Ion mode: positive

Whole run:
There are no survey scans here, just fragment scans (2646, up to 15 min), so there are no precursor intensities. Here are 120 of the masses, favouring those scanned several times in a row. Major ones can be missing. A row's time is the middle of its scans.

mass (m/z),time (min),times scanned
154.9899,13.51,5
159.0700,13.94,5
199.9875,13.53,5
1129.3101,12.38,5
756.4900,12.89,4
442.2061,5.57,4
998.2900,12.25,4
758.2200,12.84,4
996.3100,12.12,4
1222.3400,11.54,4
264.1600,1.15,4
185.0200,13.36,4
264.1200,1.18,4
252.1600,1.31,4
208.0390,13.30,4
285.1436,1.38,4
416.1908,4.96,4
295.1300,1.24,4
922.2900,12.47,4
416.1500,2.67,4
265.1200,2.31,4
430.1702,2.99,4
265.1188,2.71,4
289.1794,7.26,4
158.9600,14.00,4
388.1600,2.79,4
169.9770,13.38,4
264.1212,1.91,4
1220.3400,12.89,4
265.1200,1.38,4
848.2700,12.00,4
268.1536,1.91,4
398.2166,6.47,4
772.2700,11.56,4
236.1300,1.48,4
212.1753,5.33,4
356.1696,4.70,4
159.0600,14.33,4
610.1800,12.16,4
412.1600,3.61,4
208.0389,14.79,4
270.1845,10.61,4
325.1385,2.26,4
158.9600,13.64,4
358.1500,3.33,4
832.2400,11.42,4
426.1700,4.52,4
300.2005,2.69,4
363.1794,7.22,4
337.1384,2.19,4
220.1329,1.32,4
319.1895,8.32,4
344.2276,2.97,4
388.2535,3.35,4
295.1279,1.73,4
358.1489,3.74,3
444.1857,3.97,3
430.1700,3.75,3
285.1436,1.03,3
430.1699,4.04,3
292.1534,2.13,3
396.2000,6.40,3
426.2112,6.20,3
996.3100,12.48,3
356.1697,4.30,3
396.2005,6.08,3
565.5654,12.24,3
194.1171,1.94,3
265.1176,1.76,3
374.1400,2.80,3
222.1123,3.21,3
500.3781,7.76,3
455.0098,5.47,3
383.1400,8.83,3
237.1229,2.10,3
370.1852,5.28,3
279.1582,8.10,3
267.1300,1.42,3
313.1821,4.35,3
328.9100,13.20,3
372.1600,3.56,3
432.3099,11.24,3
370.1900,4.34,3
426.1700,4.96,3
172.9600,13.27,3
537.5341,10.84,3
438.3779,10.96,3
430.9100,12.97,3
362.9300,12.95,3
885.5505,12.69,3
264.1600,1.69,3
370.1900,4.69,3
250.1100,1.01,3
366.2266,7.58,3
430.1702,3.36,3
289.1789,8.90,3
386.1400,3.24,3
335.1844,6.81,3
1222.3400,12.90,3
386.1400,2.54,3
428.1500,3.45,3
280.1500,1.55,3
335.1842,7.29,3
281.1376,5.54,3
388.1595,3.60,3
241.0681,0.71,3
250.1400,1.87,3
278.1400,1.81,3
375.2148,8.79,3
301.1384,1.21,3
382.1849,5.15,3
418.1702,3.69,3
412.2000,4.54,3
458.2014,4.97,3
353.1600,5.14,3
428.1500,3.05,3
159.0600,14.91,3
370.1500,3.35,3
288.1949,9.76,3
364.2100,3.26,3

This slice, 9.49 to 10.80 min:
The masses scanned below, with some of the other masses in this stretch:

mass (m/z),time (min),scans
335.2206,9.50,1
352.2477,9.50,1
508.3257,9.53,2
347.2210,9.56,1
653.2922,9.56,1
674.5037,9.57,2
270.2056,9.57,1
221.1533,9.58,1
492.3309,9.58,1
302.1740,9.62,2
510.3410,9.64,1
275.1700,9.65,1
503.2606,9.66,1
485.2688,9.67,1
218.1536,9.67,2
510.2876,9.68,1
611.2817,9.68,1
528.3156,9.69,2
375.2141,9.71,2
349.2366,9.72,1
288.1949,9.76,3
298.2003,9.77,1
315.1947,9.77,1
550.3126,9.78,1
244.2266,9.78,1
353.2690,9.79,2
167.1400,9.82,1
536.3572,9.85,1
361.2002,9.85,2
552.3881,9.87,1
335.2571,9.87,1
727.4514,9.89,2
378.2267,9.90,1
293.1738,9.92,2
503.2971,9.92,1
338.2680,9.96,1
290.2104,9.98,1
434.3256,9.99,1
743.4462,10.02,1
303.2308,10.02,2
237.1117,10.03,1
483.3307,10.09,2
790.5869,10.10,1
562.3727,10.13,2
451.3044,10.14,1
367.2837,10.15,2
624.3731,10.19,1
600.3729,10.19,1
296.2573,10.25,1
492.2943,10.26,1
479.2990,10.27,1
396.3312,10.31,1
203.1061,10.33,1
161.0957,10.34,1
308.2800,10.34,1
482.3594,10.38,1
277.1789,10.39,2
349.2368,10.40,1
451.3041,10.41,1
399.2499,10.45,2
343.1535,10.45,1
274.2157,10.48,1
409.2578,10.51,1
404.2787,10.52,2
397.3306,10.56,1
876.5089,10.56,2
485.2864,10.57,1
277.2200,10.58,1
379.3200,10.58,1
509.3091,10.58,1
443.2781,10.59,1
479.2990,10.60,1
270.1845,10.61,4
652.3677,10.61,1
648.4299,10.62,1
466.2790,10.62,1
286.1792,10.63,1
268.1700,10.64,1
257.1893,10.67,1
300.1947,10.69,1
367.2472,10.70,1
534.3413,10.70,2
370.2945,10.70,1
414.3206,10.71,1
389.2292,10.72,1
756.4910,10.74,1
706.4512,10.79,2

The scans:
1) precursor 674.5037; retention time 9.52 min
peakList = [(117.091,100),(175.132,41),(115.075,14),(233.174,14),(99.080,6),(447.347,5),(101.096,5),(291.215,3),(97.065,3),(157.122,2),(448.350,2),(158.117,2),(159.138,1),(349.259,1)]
Likely PPG (11), CC(O)COC(C)COC(C)COC(C)COC(C)COC(C)COC(C)COC(C)COC(C)COC(C)COC(C)CO (C33H68O12, [M+NH4]+). Class: Organooxygen compounds.
Peak assignments: 99.080 C6H11O+; 101.096 C6H13O+; 115.075 C6H11O2+; 117.091 C6H13O2+; 175.132 C9H19O3+; 233.174 C12H25O4+
Ranked candidates for C33H68O12 [M+NH4]+: PPG (11), CC(O)COC(C)COC(C)COC(C)COC(C)COC(C)COC(C)COC(C)COC(C)COC(C)COC(C)CO (0.71); none of these (0.29)

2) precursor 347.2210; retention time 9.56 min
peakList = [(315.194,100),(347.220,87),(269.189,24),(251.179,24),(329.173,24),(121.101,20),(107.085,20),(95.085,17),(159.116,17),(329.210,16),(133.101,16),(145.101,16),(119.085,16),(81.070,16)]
Ion formula C21H31O4+; adduct and structure open.
Peak assignments: 81.070 C6H9+; 95.085 C7H11+; 107.085 C8H11+; 119.085 C9H11+; 159.116 C12H15+; 251.179 C19H23+; 269.189 C19H25O+ loss of C2H6O3; 315.194 C20H27O3+ loss of CH4O; 329.210 C21H29O3+ loss of H2O; 347.220 C21H31O4+ precursor

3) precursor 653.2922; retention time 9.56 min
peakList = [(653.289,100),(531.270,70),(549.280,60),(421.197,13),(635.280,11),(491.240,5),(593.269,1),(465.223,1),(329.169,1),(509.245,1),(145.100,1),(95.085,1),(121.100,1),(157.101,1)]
Ion C34H46NaO11+, likely [M+Na]+ of C34H46O11; structure open.
Peak assignments: 421.197 C24H30NaO5+; 491.240 C28H36NaO6+; 531.270 C31H40NaO6+; 549.280 C31H42NaO7+; 635.280 C34H44NaO10+ loss of H2O; 653.289 C34H46NaO11+ precursor

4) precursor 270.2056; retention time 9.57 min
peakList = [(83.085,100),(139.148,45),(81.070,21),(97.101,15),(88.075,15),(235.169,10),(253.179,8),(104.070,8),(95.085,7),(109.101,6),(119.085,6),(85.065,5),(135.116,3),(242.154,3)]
Ion formula C15H28NO3+; adduct and structure open.
Peak assignments: 81.070 C6H9+; 83.085 C6H11+; 85.065 C5H9O+; 88.075 C4H10NO+; 95.085 C7H11+; 97.101 C7H13+; 104.070 C4H10NO2+; 109.101 C8H13+; 119.085 C9H11+; 139.148 C10H19+; 235.169 C15H23O2+ loss of H2O + NH3; 253.179 C15H25O3+ loss of NH3

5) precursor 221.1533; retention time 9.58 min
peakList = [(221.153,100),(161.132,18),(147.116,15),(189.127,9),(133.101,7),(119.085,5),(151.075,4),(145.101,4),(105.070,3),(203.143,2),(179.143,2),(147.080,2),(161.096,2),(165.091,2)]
Ion formula C14H21O2+; adduct and structure open.
Peak assignments: 105.070 C8H9+; 119.085 C9H11+; 147.080 C10H11O+ loss of C4H10O; 147.116 C11H15+ loss of C3H6O2; 151.075 C9H11O2+ loss of C5H10; 161.096 C11H13O+ loss of C3H8O; 161.132 C12H17+ loss of C2H4O2; 165.091 C10H13O2+ loss of C4H8; 179.143 C12H19O+ loss of C2H2O; 189.127 C13H17O+ loss of CH4O; 203.143 C14H19O+ loss of H2O; 221.153 C14H21O2+ precursor

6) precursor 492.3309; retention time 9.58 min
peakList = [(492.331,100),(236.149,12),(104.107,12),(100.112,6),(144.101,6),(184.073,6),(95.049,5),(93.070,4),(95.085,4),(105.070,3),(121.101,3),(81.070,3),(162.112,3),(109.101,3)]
Fragments are those of a lyso-DGTS or lyso-DGTA betaine lipid. Mass fits LDGTS 18:5, C28H45NO6, as [M+H]+. The chain is known only by its carbons and double bonds.
Peak assignments: 81.070 C6H9+; 93.070 C7H9+; 95.049 C6H7O+; 95.085 C7H11+; 100.112 C6H14N+; 105.070 C8H9+; 109.101 C8H13+; 144.101 C7H14NO2+; 162.112 C7H16NO3+; 236.149 C10H22NO5+; 492.331 C28H46NO6+ precursor

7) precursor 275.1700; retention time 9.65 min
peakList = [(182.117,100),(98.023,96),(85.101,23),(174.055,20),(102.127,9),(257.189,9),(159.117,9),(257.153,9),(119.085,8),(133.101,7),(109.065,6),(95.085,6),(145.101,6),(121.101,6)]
Formula candidates: C11H23N4O4+ 0.10. Low-mass fragments fit 102.127 C6H16N+, 98.023 C4H4NO2+.

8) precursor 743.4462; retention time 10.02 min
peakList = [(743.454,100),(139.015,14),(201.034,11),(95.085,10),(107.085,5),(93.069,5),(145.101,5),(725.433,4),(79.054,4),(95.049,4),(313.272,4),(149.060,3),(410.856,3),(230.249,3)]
Low-mass fragments fit 107.085 C8H11+, 95.085 C7H11+, 95.049 C6H7O+, 93.069 C7H9+, 79.054 C6H7+.

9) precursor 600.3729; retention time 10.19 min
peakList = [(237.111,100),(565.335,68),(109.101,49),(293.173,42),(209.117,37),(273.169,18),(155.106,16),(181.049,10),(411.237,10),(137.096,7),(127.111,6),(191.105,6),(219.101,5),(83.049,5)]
Ion C31H54NO10+, likely [M+NH4]+ of C31H50O10; structure open.
Peak assignments: 83.049 C5H7O+; 109.101 C8H13+; 127.111 C8H15O+; 137.096 C9H13O+; 155.106 C9H15O2+; 181.049 C9H9O4+; 191.105 C12H15O2+; 209.117 C12H17O3+; 219.101 C13H15O3+; 237.111 C13H17O4+; 273.169 C14H25O5+; 293.173 C17H25O4+; 411.237 C22H35O7+; 565.335 C31H49O9+ loss of H2O + NH3

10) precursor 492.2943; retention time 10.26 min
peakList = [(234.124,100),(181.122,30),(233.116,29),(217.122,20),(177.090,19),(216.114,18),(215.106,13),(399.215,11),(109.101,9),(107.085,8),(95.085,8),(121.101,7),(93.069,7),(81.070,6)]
Ion C27H42NO7+, likely [M+NH4]+ of C27H38O7; structure open.
Peak assignments: 81.070 C6H9+; 93.069 C7H9+; 95.085 C7H11+; 107.085 C8H11+; 109.101 C8H13+; 177.090 C11H13O2+; 181.122 C11H17O2+; 215.106 C14H15O2+; 216.114 C14H16O2+•; 217.122 C14H17O2+; 233.116 C14H17O3+; 234.124 C14H18O3+•; 399.215 C24H31O5+

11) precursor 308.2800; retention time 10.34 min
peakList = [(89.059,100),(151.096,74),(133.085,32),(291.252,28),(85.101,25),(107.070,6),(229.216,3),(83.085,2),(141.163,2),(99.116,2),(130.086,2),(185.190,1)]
[M+NH4]+ of C16H34O4; a weak lead is 2-[2-(2-decoxyethoxy)ethoxy]ethanol, CCCCCCCCCCOCCOCCOCCO or something close to it. Class: Organooxygen compounds.
Peak assignments: 85.101 C6H13+; 107.070 C4H11O3+; 151.096 C6H15O4+; 291.252 C16H35O4+ loss of NH3

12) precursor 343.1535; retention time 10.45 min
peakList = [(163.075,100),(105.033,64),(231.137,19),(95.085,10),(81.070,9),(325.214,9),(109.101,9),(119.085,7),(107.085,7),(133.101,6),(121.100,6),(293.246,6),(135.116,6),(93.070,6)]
Likely Di(propylene glycol) dibenzoate, CC(COCC(C)OC(=O)c1ccccc1)OC(=O)c1ccccc1 or a close isomer (C20H22O5, [M+H]+). Class: Benzene and substituted derivatives.
Peak assignments: 81.070 C6H9+; 93.070 C7H9+; 95.085 C7H11+; 105.033 C7H5O+; 107.085 C8H11+; 109.101 C8H13+; 119.085 C9H11+; 135.116 C10H15+; 163.075 C10H11O2+; 231.137 C15H19O2+
Ranked candidates for C20H22O5 [M+H]+: Di(propylene glycol) dibenzoate, CC(COCC(C)OC(=O)c1ccccc1)OC(=O)c1ccccc1 (0.14); 2-(2-benzoyloxypropoxy)propyl benzoate, CC(COC(=O)c1ccccc1)OCC(C)OC(=O)c1ccccc1 (0.03); 1-(1-benzoyloxypropoxy)propyl benzoate, CCC(OC(=O)c1ccccc1)OC(CC)OC(=O)c1ccccc1 (0.03); none of these (0.80)

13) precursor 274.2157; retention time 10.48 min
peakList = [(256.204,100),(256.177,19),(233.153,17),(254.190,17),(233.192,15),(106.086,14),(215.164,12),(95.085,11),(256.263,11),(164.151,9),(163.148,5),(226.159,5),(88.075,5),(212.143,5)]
Mass differences fit H2O to 256.204. Low-mass fragments fit 163.148 C12H19+, 95.085 C7H11+, 88.075 C4H10NO+.

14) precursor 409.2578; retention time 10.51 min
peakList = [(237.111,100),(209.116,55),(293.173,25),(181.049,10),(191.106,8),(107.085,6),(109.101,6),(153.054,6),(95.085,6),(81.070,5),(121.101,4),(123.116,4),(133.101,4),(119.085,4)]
Ion C23H37O6+, likely [M+H]+ of C23H36O6; structure open.
Peak assignments: 81.070 C6H9+; 95.085 C7H11+; 107.085 C8H11+; 109.101 C8H13+; 153.054 C8H9O3+; 181.049 C9H9O4+; 191.106 C12H15O2+; 209.116 C12H17O3+; 237.111 C13H17O4+; 293.173 C17H25O4+

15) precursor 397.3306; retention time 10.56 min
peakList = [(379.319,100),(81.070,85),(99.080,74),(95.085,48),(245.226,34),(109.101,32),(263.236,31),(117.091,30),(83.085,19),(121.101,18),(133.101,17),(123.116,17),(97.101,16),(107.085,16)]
Likely the lipid MG 21:2 (C24H44O4, [M+H]+).
Peak assignments: 81.070 C6H9+; 83.085 C6H11+; 95.085 C7H11+; 97.101 C7H13+; 99.080 C6H11O+; 107.085 C8H11+; 109.101 C8H13+; 117.091 C6H13O2+; 123.116 C9H15+; 263.236 C18H31O+; 379.319 C24H43O3+ loss of H2O

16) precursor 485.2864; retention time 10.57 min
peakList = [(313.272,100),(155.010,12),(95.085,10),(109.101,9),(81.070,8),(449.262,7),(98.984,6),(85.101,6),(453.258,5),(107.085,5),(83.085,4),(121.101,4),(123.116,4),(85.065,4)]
Tentatively the lipid LPG 16:0 (C22H45O9P, [M+H]+).
Peak assignments: 81.070 C6H9+; 83.085 C6H11+; 85.101 C6H13+; 95.085 C7H11+; 98.984 H4O4P+; 107.085 C8H11+; 109.101 C8H13+; 155.010 C3H8O5P+; 313.272 C19H37O3+

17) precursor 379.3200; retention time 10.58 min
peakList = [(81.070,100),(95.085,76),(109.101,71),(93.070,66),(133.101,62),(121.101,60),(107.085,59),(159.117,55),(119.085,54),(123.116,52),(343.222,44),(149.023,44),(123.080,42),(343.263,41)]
Comes out with scan 15, and together they fit one molecule, C24H44O4, as [M+H]+ there and [M+H-H2O]+ here. So this ion is probably C24H43O3+.
Peak assignments: 81.070 C6H9+; 93.070 C7H9+; 95.085 C7H11+; 107.085 C8H11+; 109.101 C8H13+; 119.085 C9H11+; 123.080 C8H11O+; 123.116 C9H15+; 159.117 C12H15+

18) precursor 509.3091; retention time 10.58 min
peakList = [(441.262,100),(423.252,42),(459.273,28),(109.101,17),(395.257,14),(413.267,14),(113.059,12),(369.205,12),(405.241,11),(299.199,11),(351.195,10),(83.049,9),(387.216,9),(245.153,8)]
Ion C28H45O8+, likely [M+H]+ of C28H44O8; structure open.
Peak assignments: 83.049 C5H7O+; 109.101 C8H13+; 113.059 C6H9O2+; 245.153 C16H21O2+; 299.199 C20H27O2+; 395.257 C26H35O3+; 405.241 C27H33O3+; 413.267 C26H37O4+; 423.252 C27H35O4+; 441.262 C27H37O5+; 459.273 C27H39O6+

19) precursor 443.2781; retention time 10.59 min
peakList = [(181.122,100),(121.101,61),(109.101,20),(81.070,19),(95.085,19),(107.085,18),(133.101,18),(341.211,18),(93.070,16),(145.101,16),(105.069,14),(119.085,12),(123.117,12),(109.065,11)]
Ion formula C27H39O5+; adduct and structure open.
Peak assignments: 81.070 C6H9+; 93.070 C7H9+; 95.085 C7H11+; 105.069 C8H9+; 107.085 C8H11+; 109.065 C7H9O+; 109.101 C8H13+; 119.085 C9H11+; 123.117 C9H15+; 181.122 C11H17O2+; 341.211 C22H29O3+

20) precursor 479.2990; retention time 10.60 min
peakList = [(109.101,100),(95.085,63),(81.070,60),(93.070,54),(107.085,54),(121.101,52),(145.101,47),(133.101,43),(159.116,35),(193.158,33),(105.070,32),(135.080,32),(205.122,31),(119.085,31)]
Ion formula C27H43O7+; adduct and structure open.
Peak assignments: 81.070 C6H9+; 93.070 C7H9+; 95.085 C7H11+; 105.070 C8H9+; 107.085 C8H11+; 109.101 C8H13+; 119.085 C9H11+; 135.080 C9H11O+; 159.116 C12H15+; 193.158 C13H21O+; 205.122 C13H17O2+

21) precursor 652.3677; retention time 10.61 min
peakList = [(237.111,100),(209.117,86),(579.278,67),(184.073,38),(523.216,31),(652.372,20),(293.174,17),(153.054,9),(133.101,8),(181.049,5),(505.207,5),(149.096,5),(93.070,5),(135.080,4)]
Formula candidates: C34H54NO11+ 0.73. If right, neutral C34H50O11, [M+NH4]+. Assuming C34H54NO11+: peaks explained: 579.278 C30H43O11+, 523.216 C26H35O11+, 293.174 C17H25O4+, 237.111 C13H17O4+, 209.117 C12H17O3+, 181.049 C9H9O4+, 153.054 C8H9O3+, 149.096 C10H13O+, 135.080 C9H11O+, 93.070 C7H9+.

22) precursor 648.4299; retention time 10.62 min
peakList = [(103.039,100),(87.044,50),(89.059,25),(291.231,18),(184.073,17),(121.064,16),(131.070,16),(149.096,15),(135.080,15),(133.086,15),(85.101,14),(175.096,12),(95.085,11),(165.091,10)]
Ion C33H62NO11+, likely [M+NH4]+ of C33H58O11; structure open.
Peak assignments: 85.101 C6H13+; 87.044 C4H7O2+; 89.059 C4H9O2+; 95.085 C7H11+; 103.039 C4H7O3+; 121.064 C8H9O+; 131.070 C6H11O3+; 135.080 C9H11O+; 149.096 C10H13O+; 165.091 C10H13O2+; 175.096 C8H15O4+; 291.231 C19H31O2+
Ranked candidates for C33H58O11 [M+NH4]+: CCCCCCCCCc1ccc(OCCOCCOCCOCCOCCOCCOCCOCCOCC(=O)O)cc1 (in silico) (0.15); CCC(C)CCC(CC)c1ccc(OCCOCCOCCOCCOCCOCCOCCOCCOCC(=O)O)cc1 (0.03); none of these (0.82)

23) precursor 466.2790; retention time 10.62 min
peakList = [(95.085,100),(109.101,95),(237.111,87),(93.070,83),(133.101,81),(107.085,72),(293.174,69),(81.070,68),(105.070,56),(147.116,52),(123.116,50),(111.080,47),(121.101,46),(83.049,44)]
Ion formula C25H40NO7+; adduct and structure open.
Peak assignments: 81.070 C6H9+; 83.049 C5H7O+; 93.070 C7H9+; 95.085 C7H11+; 105.070 C8H9+; 107.085 C8H11+; 109.101 C8H13+; 111.080 C7H11O+; 123.116 C9H15+; 147.116 C11H15+; 237.111 C13H17O4+; 293.174 C17H25O4+

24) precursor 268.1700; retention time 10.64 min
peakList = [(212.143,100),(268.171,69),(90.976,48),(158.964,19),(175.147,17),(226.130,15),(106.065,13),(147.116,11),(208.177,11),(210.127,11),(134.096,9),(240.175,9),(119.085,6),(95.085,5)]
Low-mass fragments fit 147.116 C11H15+, 134.096 C9H12N+, 119.085 C9H11+, 106.065 C7H8N+, 95.085 C7H11+.

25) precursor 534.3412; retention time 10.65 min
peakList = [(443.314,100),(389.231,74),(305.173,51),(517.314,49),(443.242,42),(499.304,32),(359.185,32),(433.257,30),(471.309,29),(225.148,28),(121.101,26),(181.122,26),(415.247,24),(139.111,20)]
Ion C30H48NO7+, likely [M+NH4]+ of C30H44O7; structure open.
Peak assignments: 139.111 C9H15O+; 181.122 C11H17O2+; 225.148 C13H21O3+; 305.173 C18H25O4+; 359.185 C21H27O5+; 389.231 C23H33O5+; 415.247 C25H35O5+; 433.257 C25H37O6+; 443.314 C28H43O4+ loss of C2H5NO3; 471.309 C29H43O5+ loss of CH5NO2; 499.304 C30H43O6+ loss of H2O + NH3; 517.314 C30H45O7+ loss of NH3

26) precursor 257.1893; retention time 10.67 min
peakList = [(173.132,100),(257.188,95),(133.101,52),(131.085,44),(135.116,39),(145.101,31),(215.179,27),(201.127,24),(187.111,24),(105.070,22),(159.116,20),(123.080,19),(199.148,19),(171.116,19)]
Ion formula C18H25O+; adduct and structure open.
Peak assignments: 105.070 C8H9+; 123.080 C8H11O+; 131.085 C10H11+; 135.116 C10H15+; 159.116 C12H15+ loss of C6H10O; 171.116 C13H15+ loss of C5H10O; 173.132 C13H17+ loss of C5H8O; 187.111 C13H15O+ loss of C5H10; 199.148 C15H19+ loss of C3H6O; 201.127 C14H17O+ loss of C4H8; 215.179 C16H23+ loss of C2H2O; 257.188 C18H25O+ precursor

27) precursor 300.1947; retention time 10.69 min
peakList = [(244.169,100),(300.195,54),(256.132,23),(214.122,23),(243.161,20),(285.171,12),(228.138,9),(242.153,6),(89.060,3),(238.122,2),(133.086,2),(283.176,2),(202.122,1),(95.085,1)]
Ion C19H26NO2+, likely [M+H]+ of C19H25NO2; structure open.
Peak assignments: 214.122 C14H16NO+ loss of C5H10O; 228.138 C15H18NO+ loss of C4H8O; 242.153 C16H20NO+ loss of C3H6O; 243.161 C16H21NO+•; 244.169 C16H22NO+ loss of C3H4O; 256.132 C16H18NO2+ loss of C3H8; 285.171 C18H23NO2+•; 300.195 C19H26NO2+ precursor

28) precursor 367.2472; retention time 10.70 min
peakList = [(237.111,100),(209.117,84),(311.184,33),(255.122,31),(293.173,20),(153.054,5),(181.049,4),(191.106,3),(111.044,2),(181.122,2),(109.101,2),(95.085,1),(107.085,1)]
Best ion formula, uncertain: C21H35O5+.
Peak assignments: 153.054 C8H9O3+; 209.117 C12H17O3+; 237.111 C13H17O4+; 255.122 C13H19O5+; 293.173 C17H25O4+ loss of C4H10O; 311.184 C17H27O5+ loss of C4H8

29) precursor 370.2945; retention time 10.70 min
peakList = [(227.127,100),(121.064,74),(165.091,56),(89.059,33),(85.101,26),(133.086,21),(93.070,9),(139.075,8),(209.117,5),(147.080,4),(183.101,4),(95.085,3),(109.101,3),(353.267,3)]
Ion C21H40NO4+, likely [M+NH4]+ of C21H36O4; structure open.
Peak assignments: 85.101 C6H13+; 93.070 C7H9+; 121.064 C8H9O+; 139.075 C8H11O2+; 165.091 C10H13O2+; 227.127 C12H19O4+
Ranked candidates for C21H36O4 [M+NH4]+: CCCCCCC(C)(C)c1ccc(OCCOCCOCCO)cc1 (0.29); none of these (0.71)

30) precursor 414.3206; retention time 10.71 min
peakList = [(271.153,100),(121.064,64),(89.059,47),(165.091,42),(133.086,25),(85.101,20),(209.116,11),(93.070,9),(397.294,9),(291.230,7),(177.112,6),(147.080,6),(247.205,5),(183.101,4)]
Ion C23H44NO5+, likely [M+NH4]+ of C23H40O5; structure open.
Peak assignments: 85.101 C6H13+; 93.070 C7H9+; 121.064 C8H9O+; 147.080 C10H11O+; 165.091 C10H13O2+; 183.101 C10H15O3+; 209.116 C12H17O3+; 271.153 C14H23O5+; 397.294 C23H41O5+ loss of NH3

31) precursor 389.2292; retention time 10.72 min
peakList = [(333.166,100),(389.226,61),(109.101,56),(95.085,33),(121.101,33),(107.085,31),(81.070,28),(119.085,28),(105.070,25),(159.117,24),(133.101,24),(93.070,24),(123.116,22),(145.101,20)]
Ion C21H34NaO5+, likely [M+Na]+ of C21H34O5; structure open.
Peak assignments: 81.070 C6H9+; 93.070 C7H9+; 95.085 C7H11+; 105.070 C8H9+; 107.085 C8H11+; 109.101 C8H13+; 119.085 C9H11+; 123.116 C9H15+; 159.117 C12H15+; 333.166 C17H26NaO5+ loss of C4H8; 389.226 C21H34NaO5+ precursor

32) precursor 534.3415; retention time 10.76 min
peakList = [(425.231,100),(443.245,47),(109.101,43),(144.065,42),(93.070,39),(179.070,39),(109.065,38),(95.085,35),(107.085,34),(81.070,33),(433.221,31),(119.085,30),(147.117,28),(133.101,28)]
Best ion formula, uncertain: C30H48NO7+.
Peak assignments: 81.070 C6H9+; 93.070 C7H9+; 95.085 C7H11+; 107.085 C8H11+; 109.065 C7H9O+; 109.101 C8H13+; 119.085 C9H11+; 144.065 C6H10NO3+; 147.117 C11H15+; 179.070 C10H11O3+; 433.221 C24H33O7+

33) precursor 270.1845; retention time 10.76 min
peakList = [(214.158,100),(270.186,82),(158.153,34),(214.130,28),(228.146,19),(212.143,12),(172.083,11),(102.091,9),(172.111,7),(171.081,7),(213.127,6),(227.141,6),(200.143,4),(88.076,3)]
Best ion formula, uncertain: C18H24NO+.
Peak assignments: 102.091 C5H12NO+; 171.081 C12H11O+ loss of C6H13N; 172.111 C12H14N+ loss of C6H10O; 212.143 C15H18N+ loss of C3H6O; 213.127 C15H17O+ loss of C3H7N; 214.158 C15H20N+ loss of C3H4O; 270.186 C18H24NO+ precursor

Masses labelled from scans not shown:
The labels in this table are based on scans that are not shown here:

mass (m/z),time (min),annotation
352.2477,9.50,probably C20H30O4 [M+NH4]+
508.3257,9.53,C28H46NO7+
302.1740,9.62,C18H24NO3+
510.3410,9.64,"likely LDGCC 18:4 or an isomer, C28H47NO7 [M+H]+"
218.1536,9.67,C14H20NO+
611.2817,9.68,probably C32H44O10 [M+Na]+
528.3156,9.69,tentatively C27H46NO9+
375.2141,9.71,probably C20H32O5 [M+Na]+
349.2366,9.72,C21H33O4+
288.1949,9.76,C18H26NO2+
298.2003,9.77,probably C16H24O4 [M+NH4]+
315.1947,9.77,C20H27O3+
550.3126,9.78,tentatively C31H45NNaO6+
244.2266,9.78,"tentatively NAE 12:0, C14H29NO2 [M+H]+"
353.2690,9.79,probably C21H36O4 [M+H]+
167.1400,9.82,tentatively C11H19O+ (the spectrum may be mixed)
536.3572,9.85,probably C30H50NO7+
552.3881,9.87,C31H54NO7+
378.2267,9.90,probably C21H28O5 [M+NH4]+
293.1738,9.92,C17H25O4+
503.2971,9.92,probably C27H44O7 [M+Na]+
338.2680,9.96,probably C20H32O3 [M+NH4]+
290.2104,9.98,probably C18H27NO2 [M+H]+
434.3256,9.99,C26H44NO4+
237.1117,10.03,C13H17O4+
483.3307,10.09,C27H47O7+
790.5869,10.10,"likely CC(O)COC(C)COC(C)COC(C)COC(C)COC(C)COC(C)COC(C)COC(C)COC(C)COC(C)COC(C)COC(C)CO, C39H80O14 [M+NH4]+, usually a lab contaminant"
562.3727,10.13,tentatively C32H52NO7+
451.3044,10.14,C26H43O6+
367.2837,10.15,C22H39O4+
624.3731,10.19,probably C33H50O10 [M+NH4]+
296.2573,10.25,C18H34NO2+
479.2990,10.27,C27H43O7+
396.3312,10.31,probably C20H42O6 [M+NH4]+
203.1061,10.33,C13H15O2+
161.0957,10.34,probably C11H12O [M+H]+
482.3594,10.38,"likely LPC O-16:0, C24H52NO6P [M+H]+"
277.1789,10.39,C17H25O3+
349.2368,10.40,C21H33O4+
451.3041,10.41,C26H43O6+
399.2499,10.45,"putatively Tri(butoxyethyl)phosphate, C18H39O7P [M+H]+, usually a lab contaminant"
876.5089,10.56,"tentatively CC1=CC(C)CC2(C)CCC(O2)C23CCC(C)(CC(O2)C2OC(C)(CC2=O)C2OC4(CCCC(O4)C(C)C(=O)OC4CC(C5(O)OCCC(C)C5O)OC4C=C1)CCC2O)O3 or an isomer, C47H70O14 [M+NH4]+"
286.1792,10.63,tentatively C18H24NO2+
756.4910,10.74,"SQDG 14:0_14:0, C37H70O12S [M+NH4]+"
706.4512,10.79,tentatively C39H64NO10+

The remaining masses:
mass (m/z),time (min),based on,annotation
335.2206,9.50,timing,probably [M+H]+ of the molecule that gives 352.2477 (C20H30O4)
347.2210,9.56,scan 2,C21H31O4+
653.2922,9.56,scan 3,probably C34H46O11 [M+Na]+
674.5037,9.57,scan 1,"likely PPG (11), C33H68O12 [M+NH4]+, usually a lab contaminant"
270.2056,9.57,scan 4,C15H28NO3+
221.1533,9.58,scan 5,C14H21O2+
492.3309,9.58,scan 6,"LDGTS 18:5, C28H45NO6 [M+H]+"
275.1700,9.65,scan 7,no label
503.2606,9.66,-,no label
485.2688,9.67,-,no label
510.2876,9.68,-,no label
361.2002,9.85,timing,probably [M+H]+ of the molecule that gives 378.2267 (C21H28O5)
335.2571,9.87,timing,probably [M+H-H2O]+ of the molecule that gives 353.2690 (C21H36O4)
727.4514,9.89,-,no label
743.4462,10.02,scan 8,no label
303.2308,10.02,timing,probably [M+H-H2O]+ of the molecule that gives 338.2680 (C20H32O3)
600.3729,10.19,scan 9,probably C31H50O10 [M+NH4]+
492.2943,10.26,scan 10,probably C27H38O7 [M+NH4]+
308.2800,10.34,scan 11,"tentatively 2-[2-(2-decoxyethoxy)ethoxy]ethanol or an isomer, C16H34O4 [M+NH4]+, usually a lab contaminant"
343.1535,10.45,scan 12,"likely Di(propylene glycol) dibenzoate or an isomer, C20H22O5 [M+H]+, usually a lab contaminant"
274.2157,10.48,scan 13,no label
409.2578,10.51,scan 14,probably C23H36O6 [M+H]+
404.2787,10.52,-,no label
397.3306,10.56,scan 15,"likely MG 21:2, C24H44O4 [M+H]+"
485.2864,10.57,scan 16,"tentatively LPG 16:0, C22H45O9P [M+H]+"
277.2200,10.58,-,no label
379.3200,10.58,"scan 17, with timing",probably [M+H-H2O]+ of the molecule that gives 397.3306 (likely MG 21:2)
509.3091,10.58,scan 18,probably C28H44O8 [M+H]+
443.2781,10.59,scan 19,C27H39O5+
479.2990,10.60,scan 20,C27H43O7+
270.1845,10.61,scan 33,tentatively C18H24NO+
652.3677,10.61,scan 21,no label
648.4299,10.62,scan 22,probably C33H58O11 [M+NH4]+
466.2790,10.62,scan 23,C25H40NO7+
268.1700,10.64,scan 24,no label
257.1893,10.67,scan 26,C18H25O+
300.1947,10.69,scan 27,probably C19H25NO2 [M+H]+
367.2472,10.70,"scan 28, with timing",probably [M+H]+ of the molecule that gives 389.2292 (C21H34O5)
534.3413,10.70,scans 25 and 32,probably C30H44O7 [M+NH4]+
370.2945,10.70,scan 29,"probably C21H36O4 [M+NH4]+, in a PEG-type series, so probably a contaminant"
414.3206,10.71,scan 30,"probably C23H40O5 [M+NH4]+, in a PEG-type series, so probably a contaminant"
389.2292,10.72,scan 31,probably C21H34O5 [M+Na]+

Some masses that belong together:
- At 9.50 min, 2 masses probably come from one molecule, C20H30O4: 352.2477 [M+NH4]+ and 335.2206 [M+H]+.
- At 9.79 min, 2 masses probably come from one molecule, C21H36O4: 353.2690 [M+H]+ and 335.2571 [M+H-H2O]+.
- At 9.90 min, 2 masses probably come from one molecule, C21H28O5: 378.2267 [M+NH4]+ and 361.2002 [M+H]+.
- At 9.96 min, 2 masses probably come from one molecule, C20H32O3: 338.2680 [M+NH4]+ and 303.2308 [M+H-H2O]+.
- At 10.56 min, 2 masses probably come from one molecule, likely MG 21:2 (C24H44O4): 397.3306 [M+H]+ and 379.3200 [M+H-H2O]+.
- At 10.72 min, 2 masses probably come from one molecule, C21H34O5: 389.2292 [M+Na]+ and 367.2472 [M+H]+.